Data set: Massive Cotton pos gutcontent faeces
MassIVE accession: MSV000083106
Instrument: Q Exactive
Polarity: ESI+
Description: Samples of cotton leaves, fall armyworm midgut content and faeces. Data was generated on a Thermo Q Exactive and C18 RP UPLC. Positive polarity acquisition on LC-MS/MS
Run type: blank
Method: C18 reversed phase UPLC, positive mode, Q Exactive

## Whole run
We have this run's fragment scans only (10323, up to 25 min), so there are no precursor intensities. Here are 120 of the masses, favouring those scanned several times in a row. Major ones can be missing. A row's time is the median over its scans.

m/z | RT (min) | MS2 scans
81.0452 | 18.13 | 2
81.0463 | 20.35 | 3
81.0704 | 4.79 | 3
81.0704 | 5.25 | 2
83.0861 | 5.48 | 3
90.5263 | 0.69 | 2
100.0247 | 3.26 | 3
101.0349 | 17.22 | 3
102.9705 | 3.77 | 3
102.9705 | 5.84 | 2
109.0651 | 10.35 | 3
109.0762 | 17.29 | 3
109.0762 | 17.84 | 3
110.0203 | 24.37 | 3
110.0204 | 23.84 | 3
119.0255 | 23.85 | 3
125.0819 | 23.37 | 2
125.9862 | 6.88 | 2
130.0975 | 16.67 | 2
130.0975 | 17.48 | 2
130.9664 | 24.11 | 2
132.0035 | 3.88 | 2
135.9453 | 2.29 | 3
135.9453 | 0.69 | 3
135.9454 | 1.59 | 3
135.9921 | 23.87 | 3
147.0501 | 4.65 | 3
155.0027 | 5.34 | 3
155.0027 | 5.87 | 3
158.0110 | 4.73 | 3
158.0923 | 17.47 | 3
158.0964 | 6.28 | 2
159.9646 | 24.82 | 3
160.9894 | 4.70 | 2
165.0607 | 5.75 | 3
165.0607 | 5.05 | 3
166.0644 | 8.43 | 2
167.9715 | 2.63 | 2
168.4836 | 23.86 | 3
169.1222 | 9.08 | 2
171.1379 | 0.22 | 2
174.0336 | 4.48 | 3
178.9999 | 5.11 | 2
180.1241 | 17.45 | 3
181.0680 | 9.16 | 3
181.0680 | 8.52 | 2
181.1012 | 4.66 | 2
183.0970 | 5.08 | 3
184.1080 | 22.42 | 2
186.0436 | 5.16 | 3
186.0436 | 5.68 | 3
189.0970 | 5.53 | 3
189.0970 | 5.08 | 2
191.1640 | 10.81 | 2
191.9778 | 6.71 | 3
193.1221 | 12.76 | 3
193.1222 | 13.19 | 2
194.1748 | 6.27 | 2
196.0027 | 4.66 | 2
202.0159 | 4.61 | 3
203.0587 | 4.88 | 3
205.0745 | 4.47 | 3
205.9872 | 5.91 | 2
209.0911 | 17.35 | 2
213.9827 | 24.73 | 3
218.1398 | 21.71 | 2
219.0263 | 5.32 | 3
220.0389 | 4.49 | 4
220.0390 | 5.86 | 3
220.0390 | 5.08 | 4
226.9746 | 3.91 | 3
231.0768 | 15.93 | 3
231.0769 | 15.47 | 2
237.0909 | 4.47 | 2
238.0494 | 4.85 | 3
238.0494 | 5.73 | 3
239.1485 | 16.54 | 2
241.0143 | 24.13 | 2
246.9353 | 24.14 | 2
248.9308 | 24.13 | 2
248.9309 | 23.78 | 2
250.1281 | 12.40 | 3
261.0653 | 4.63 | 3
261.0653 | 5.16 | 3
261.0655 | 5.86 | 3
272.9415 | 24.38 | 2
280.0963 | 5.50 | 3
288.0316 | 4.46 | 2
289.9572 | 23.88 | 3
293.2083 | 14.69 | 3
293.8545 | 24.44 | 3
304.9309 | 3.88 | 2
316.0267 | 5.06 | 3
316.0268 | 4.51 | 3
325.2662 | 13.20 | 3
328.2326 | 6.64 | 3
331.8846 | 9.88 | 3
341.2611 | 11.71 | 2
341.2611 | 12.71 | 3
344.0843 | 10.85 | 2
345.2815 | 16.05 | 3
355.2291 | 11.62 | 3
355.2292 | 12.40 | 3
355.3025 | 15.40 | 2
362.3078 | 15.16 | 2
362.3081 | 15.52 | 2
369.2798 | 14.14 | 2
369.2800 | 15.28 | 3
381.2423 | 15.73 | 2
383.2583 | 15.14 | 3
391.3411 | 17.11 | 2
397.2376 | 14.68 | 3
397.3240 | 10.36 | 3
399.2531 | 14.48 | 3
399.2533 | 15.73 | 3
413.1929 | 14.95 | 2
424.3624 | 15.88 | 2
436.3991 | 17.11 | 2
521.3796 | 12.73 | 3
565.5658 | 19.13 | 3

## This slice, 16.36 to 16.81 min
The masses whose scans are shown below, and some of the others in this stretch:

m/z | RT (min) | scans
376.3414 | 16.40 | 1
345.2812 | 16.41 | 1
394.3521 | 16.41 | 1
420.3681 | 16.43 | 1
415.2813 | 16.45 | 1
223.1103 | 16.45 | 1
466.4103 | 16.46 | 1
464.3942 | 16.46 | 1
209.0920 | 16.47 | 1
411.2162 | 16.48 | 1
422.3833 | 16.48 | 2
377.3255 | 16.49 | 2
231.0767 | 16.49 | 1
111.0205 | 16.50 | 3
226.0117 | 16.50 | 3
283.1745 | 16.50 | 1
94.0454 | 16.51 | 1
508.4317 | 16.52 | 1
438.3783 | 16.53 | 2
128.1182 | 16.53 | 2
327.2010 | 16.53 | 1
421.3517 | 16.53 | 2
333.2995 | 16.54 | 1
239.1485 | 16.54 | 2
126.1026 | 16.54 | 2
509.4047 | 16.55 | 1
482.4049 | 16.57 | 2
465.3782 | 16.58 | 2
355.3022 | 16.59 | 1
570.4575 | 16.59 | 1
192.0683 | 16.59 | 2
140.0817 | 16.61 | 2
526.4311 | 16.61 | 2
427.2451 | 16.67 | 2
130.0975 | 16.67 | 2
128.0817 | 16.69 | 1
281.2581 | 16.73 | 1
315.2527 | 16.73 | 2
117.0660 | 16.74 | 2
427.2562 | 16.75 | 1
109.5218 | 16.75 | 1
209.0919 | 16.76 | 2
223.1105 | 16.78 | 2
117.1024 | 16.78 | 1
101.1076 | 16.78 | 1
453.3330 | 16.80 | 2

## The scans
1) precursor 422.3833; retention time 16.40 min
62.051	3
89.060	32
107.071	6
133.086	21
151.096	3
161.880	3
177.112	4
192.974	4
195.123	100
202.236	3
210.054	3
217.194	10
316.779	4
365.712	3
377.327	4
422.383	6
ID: Ion C23H52NO5+, likely [M+NH4]+ of C23H48O5; structure open.
Annotated peaks:
107.071 C4H11O3+
195.123 C8H19O5+
377.327 C21H45O5+ (loss of C2H7N)
422.383 precursor
Possible structures for C23H48O5 [M+NH4]+ (probability):
2-[2-[2-(2-pentadecoxyethoxy)ethoxy]ethoxy]ethanol, CCCCCCCCCCCCCCCOCCOCCOCCOCCO 0.48
none of these 0.52

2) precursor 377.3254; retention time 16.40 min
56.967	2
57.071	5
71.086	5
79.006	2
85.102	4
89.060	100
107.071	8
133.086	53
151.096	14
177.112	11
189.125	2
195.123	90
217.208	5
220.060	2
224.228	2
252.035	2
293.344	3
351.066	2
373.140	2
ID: Ion C21H45O5+, likely [M+H]+ of C21H44O5; structure open. Likely class: Organooxygen compounds.
Annotated peaks:
57.071 C4H9+
71.086 C5H11+
85.102 C6H13+
107.071 C4H11O3+
151.096 C6H15O4+
195.123 C8H19O5+ (loss of C13H26)
Possible structures for C21H44O5 [M+H]+ (probability):
2-[2-[2-(2-tridecoxyethoxy)ethoxy]ethoxy]ethanol, CCCCCCCCCCCCCOCCOCCOCCOCCO 0.46
2-[2-[2-[2-(11-methyldodecoxy)ethoxy]ethoxy]ethoxy]ethanol, CC(C)CCCCCCCCCCOCCOCCOCCOCCO 0.03
none of these 0.51

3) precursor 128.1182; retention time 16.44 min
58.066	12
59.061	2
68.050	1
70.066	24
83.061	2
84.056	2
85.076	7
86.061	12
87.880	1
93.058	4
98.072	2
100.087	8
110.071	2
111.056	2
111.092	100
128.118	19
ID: Composition C6H14N3+; not identified further.
Annotated peaks:
58.066 C3H8N+ (loss of C3H6N2)
70.066 C4H8N+ (loss of C2H6N2)
85.076 C4H9N2+ (loss of C2H5N)
100.087 C4H10N3+ (loss of C2H4)
111.092 C6H11N2+ (loss of NH3)
128.118 precursor
Possible structures for C6H13N3 [M+H]+ (probability):
3-(3-aminopropylamino)propanenitrile, N#CCCNCCCN 0.10
(2-methyl-1,4,5,6-tetrahydropyrimidin-6-yl)methanamine, CC1=NCCC(CN)N1 0.06
none of these 0.84

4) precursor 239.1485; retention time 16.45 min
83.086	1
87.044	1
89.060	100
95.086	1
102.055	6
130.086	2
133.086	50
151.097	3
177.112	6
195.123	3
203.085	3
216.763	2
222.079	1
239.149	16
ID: Composition C10H23O6+; not identified further. Likely class: Organooxygen compounds. May be an in-source fragment.
Annotated peaks:
89.060 C4H9O2+ (loss of C6H14O4)
133.086 C6H13O3+ (loss of C4H10O3)
177.112 C8H17O4+ (loss of C2H6O2)
239.149 precursor

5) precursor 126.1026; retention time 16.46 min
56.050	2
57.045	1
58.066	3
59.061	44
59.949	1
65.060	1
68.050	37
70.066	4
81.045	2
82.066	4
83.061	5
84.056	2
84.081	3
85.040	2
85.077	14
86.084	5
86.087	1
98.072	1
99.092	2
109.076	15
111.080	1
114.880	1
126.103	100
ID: Composition C6H12N3+; not identified further.
Annotated peaks:
56.050 C3H6N+ (loss of C3H6N2)
58.066 C3H8N+ (loss of C3H4N2)
59.061 C2H7N2+ (loss of C4H5N)
68.050 C4H6N+ (loss of C2H6N2)
70.066 C4H8N+ (loss of C2H4N2)
82.066 C5H8N+ (loss of CH4N2)
83.061 C4H7N2+ (loss of C2H5N)
84.081 C5H10N+ (loss of CH2N2)
85.077 C4H9N2+ (loss of C2H3N)
109.076 C6H9N2+ (loss of NH3)
126.103 precursor

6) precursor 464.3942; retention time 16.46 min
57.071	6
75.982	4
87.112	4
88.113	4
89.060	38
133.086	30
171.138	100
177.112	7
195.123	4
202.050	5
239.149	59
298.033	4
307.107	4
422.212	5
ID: Best ion formula, uncertain: C25H54NO6+.
Annotated peaks:
57.071 C4H9+
88.113 C5H14N+
171.138 C10H19O2+
195.123 C8H19O5+
239.149 C10H23O6+

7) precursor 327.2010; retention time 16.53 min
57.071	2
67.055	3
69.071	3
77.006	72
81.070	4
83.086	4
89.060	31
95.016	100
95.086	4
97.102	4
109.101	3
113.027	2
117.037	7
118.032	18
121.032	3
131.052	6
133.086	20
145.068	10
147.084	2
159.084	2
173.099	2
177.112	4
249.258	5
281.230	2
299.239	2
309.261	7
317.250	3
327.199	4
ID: Composition C14H31O8+; not identified further. Much of the strong signal is not assigned to this ion.

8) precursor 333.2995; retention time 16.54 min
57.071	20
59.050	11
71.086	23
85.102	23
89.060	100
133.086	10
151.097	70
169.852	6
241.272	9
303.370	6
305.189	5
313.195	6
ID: Tentatively 2-[2-(2-tridecoxyethoxy)ethoxy]ethanol, CCCCCCCCCCCCCOCCOCCOCCO or a related isomer (C19H40O4, [M+H]+). Likely class: Organooxygen compounds.
Annotated peaks:
57.071 C4H9+
59.050 C3H7O+
71.086 C5H11+
85.102 C6H13+
151.097 C6H15O4+ (loss of C13H26)

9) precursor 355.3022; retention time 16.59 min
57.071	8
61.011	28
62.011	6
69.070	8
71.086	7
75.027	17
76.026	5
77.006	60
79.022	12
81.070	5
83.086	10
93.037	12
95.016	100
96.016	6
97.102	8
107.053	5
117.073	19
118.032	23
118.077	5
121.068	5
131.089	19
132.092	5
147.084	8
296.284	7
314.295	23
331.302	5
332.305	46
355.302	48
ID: Low-mass fragments fit 97.102 C7H13+, 83.086 C6H11+, 81.070 C6H9+, 71.086 C5H11+, 69.070 C5H9+, 57.071 C4H9+. No confident formula. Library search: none.

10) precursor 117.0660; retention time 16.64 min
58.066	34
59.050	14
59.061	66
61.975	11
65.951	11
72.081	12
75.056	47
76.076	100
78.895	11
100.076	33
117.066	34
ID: Ion C4H9N2O2+, likely [M+H]+ of C4H8N2O2; structure open.

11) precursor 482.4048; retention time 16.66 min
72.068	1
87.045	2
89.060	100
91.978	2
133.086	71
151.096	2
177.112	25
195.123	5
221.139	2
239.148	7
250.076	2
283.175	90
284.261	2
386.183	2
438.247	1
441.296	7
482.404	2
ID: Ion C25H56NO7+, likely [M+NH4]+ of C25H52O7; structure open. Likely class: Organooxygen compounds.
Annotated peaks:
195.123 C8H19O5+
283.175 C12H27O7+ (loss of C13H29N)
482.404 precursor
Possible structures for C25H52O7 [M+NH4]+ (probability):
CCCCCCCCCCCCCOCCOCCOCCOCCOCCOCCO 0.27
CCCCCCCCCCCC(C)OCCOCCOCCOCCOCCOCCO (in silico) 0.08
none of these 0.65

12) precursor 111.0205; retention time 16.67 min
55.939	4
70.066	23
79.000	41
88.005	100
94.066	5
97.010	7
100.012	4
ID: No confident formula. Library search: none.

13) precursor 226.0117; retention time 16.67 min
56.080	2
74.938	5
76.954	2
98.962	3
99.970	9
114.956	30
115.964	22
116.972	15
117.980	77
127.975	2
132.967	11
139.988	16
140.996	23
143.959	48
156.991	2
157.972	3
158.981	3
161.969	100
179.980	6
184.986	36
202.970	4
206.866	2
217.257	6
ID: Likely inorganic or metal-containing ion.

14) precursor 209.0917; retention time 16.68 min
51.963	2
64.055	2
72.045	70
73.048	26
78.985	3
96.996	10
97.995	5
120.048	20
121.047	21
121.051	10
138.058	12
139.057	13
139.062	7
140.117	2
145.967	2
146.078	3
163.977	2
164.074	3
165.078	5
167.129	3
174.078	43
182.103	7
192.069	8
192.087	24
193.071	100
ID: Best ion formula, uncertain: C10H13N2O3+. This spectrum alone may not be enough to confirm it. Much of the strong signal is not assigned to this ion.

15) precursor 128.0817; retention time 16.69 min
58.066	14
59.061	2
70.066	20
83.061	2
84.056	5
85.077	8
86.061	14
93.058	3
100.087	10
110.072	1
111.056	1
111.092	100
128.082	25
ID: Best ion formula, uncertain: C5H10N3O+.

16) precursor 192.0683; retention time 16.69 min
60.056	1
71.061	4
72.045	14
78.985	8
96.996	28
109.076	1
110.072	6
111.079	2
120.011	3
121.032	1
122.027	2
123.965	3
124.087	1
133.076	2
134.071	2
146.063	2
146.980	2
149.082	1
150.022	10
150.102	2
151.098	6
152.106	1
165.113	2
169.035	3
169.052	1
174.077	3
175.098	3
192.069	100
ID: Neutral losses: C3H6 to 150.022. Formula candidates: C7H14NO3S+ 0.74. The first would be C7H13NO3S as [M+H]+. Assuming C7H14NO3S+: peaks explained: 150.022 C4H8NO3S+, 146.063 C6H12NOS+, 122.027 C3H8NO2S+, 120.011 C3H6NO2S+, 96.996 CH5O3S+, 78.985 CH3O2S+, 72.045 C3H6NO+. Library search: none.

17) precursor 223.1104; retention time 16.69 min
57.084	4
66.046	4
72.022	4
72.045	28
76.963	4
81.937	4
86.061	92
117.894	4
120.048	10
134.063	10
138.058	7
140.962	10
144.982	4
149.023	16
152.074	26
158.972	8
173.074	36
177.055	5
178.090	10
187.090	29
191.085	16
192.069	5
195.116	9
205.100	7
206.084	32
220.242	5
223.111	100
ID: Best ion formula, uncertain: C8H19N2O3S+.
Annotated peaks:
72.045 C3H6NO+ (loss of C5H13NO2S)
86.061 C4H8NO+ (loss of C4H11NO2S)
120.048 C4H10NOS+ (loss of C4H9NO2)
134.063 C5H12NOS+ (loss of C3H7NO2)
138.058 C4H12NO2S+ (loss of C4H7NO)
152.074 C5H14NO2S+ (loss of C3H5NO)
173.074 C7H13N2OS+
178.090 C7H16NO2S+ (loss of CH3NO)
187.090 C8H15N2OS+ (loss of 2 H2O)
191.085 C7H15N2O2S+ (loss of CH4O)
192.069 C7H14NO3S+ (loss of CH5N)
195.116 C7H19N2O2S+ (loss of CO)
223.111 precursor

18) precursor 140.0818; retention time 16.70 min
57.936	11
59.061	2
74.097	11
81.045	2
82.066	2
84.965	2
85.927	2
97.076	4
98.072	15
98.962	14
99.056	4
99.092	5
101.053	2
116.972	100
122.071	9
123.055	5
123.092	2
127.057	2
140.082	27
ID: Ion C6H10N3O+, likely [M+H]+ of C6H9N3O; structure open. Much of the strong signal is not assigned to this ion.

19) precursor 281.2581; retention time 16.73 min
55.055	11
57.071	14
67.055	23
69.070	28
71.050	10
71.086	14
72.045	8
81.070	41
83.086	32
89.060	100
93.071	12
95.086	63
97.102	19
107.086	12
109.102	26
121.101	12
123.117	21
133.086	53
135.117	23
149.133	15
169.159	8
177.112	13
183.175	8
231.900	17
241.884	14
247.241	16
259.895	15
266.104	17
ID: Low-mass fragments fit 149.133 C11H17+, 135.117 C10H15+, 123.117 C9H15+, 121.101 C9H13+, 109.102 C8H13+, 107.086 C8H11+, 97.102 C7H13+, 95.086 C7H11+, 93.071 C7H9+, 83.086 C6H11+, 81.070 C6H9+, 72.045 C3H6NO+, 71.086 C5H11+, 71.050 C4H7O+, 69.070 C5H9+, 67.055 C5H7+, 57.071 C4H9+, 55.055 C4H7+. No confident formula. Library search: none.

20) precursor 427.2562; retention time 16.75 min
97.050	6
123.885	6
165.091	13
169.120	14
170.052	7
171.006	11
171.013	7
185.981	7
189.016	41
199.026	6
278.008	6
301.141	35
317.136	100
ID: Composition C23H36N2NaO4+; not identified further. Likely class: Carboxylic acids and derivatives. This ion alone may not settle the call.
Annotated peaks:
165.091 C10H13O2+
169.120 C8H18NaO2+
189.016 C8H6NaO4+
301.141 C16H22NaO4+ (loss of C7H14N2)

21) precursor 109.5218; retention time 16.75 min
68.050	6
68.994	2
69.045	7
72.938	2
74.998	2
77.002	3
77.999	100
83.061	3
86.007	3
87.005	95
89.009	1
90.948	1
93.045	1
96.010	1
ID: No confident formula. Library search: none.

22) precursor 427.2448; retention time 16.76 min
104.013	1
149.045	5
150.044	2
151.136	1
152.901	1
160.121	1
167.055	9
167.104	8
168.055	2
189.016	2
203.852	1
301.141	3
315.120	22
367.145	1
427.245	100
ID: Best ion formula, uncertain: C24H36NaO5+.
Annotated peaks:
149.045 C5H9O5+
167.104 C8H16NaO2+
189.016 C8H6NaO4+
315.120 C16H20NaO5+ (loss of C8H16)
427.245 precursor

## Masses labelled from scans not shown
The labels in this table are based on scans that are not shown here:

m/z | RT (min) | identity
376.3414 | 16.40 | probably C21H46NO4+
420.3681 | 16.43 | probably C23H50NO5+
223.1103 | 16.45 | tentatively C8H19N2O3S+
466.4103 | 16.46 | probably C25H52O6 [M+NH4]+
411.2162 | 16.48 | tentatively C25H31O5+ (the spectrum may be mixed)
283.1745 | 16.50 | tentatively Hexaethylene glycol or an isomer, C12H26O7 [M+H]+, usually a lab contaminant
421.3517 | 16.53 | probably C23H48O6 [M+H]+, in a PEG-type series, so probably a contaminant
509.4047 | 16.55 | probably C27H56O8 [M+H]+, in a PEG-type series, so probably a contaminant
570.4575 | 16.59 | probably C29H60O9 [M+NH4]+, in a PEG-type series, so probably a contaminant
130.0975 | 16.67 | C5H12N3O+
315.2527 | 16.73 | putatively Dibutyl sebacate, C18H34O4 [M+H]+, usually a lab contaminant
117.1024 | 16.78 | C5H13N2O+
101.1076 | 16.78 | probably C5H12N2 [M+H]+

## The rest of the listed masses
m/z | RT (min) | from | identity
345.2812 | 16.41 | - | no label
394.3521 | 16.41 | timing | probably [M+NH4]+ of the molecule that gives 377.3255 (C21H44O5), in a PEG-type series, so probably a contaminant
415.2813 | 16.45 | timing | probably [M+K]+ of the molecule that gives 377.3255 (C21H44O5), in a PEG-type series, so probably a contaminant
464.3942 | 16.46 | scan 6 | tentatively C25H54NO6+
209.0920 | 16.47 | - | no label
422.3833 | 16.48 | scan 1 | probably C23H48O5 [M+NH4]+
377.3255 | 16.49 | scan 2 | probably C21H44O5 [M+H]+, in a PEG-type series, so probably a contaminant
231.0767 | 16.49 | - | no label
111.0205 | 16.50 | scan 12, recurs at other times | no label (perhaps background, or a peak's tail)
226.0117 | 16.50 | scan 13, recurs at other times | probably an inorganic or metal-containing ion (perhaps background, or a peak's tail)
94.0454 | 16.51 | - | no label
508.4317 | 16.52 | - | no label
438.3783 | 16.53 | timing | probably [M+NH4]+ of the molecule that gives 421.3517 (C23H48O6), in a PEG-type series, so probably a contaminant
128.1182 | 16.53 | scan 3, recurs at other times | C6H14N3+ (perhaps background, or a peak's tail)
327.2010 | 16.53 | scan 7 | probably C14H31O8+ (the spectrum may be mixed)
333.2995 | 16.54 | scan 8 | tentatively 2-[2-(2-tridecoxyethoxy)ethoxy]ethanol or an isomer, C19H40O4 [M+H]+, usually a lab contaminant
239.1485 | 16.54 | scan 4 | C10H23O6+
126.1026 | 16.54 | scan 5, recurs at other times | C6H12N3+ (perhaps background, or a peak's tail)
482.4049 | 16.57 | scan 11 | probably C25H52O7 [M+NH4]+, in a PEG-type series, so probably a contaminant
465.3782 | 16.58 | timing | probably [M+H]+ of the molecule that gives 482.4049 (C25H52O7), in a PEG-type series, so probably a contaminant
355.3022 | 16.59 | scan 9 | no label
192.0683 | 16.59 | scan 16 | no label
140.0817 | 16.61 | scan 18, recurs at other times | probably C6H9N3O [M+H]+ (the spectrum may be mixed) (perhaps background, or a peak's tail)
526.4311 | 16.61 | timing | probably [M+NH4]+ of the molecule that gives 509.4047 (C27H56O8), in a PEG-type series, so probably a contaminant
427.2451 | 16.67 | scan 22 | tentatively C24H36NaO5+
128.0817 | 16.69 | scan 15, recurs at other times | tentatively C5H10N3O+ (perhaps background, or a peak's tail)
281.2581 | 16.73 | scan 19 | no label
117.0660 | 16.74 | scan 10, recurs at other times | probably C4H8N2O2 [M+H]+ (perhaps background, or a peak's tail)
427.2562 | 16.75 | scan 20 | probably C23H36N2NaO4+
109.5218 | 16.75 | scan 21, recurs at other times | no label (perhaps background, or a peak's tail)
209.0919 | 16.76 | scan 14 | tentatively C10H13N2O3+ (the spectrum may be mixed)
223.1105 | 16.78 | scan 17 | tentatively C8H19N2O3S+
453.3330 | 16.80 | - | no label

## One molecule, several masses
- At 16.49 min, 3 masses probably come from one molecule, C21H44O5, in a PEG-type series, so probably a contaminant: 377.3255 [M+H]+, 394.3521 [M+NH4]+ and 415.2813 [M+K]+.
- At 16.53 min, 2 masses probably come from one molecule, C23H48O6, in a PEG-type series, so probably a contaminant: 421.3517 [M+H]+ and 438.3783 [M+NH4]+.
- At 16.55 min, 2 masses probably come from one molecule, C27H56O8, in a PEG-type series, so probably a contaminant: 509.4047 [M+H]+ and 526.4311 [M+NH4]+.
- At 16.57 min, 2 masses probably come from one molecule, C25H52O7, in a PEG-type series, so probably a contaminant: 482.4049 [M+NH4]+ and 465.3782 [M+H]+.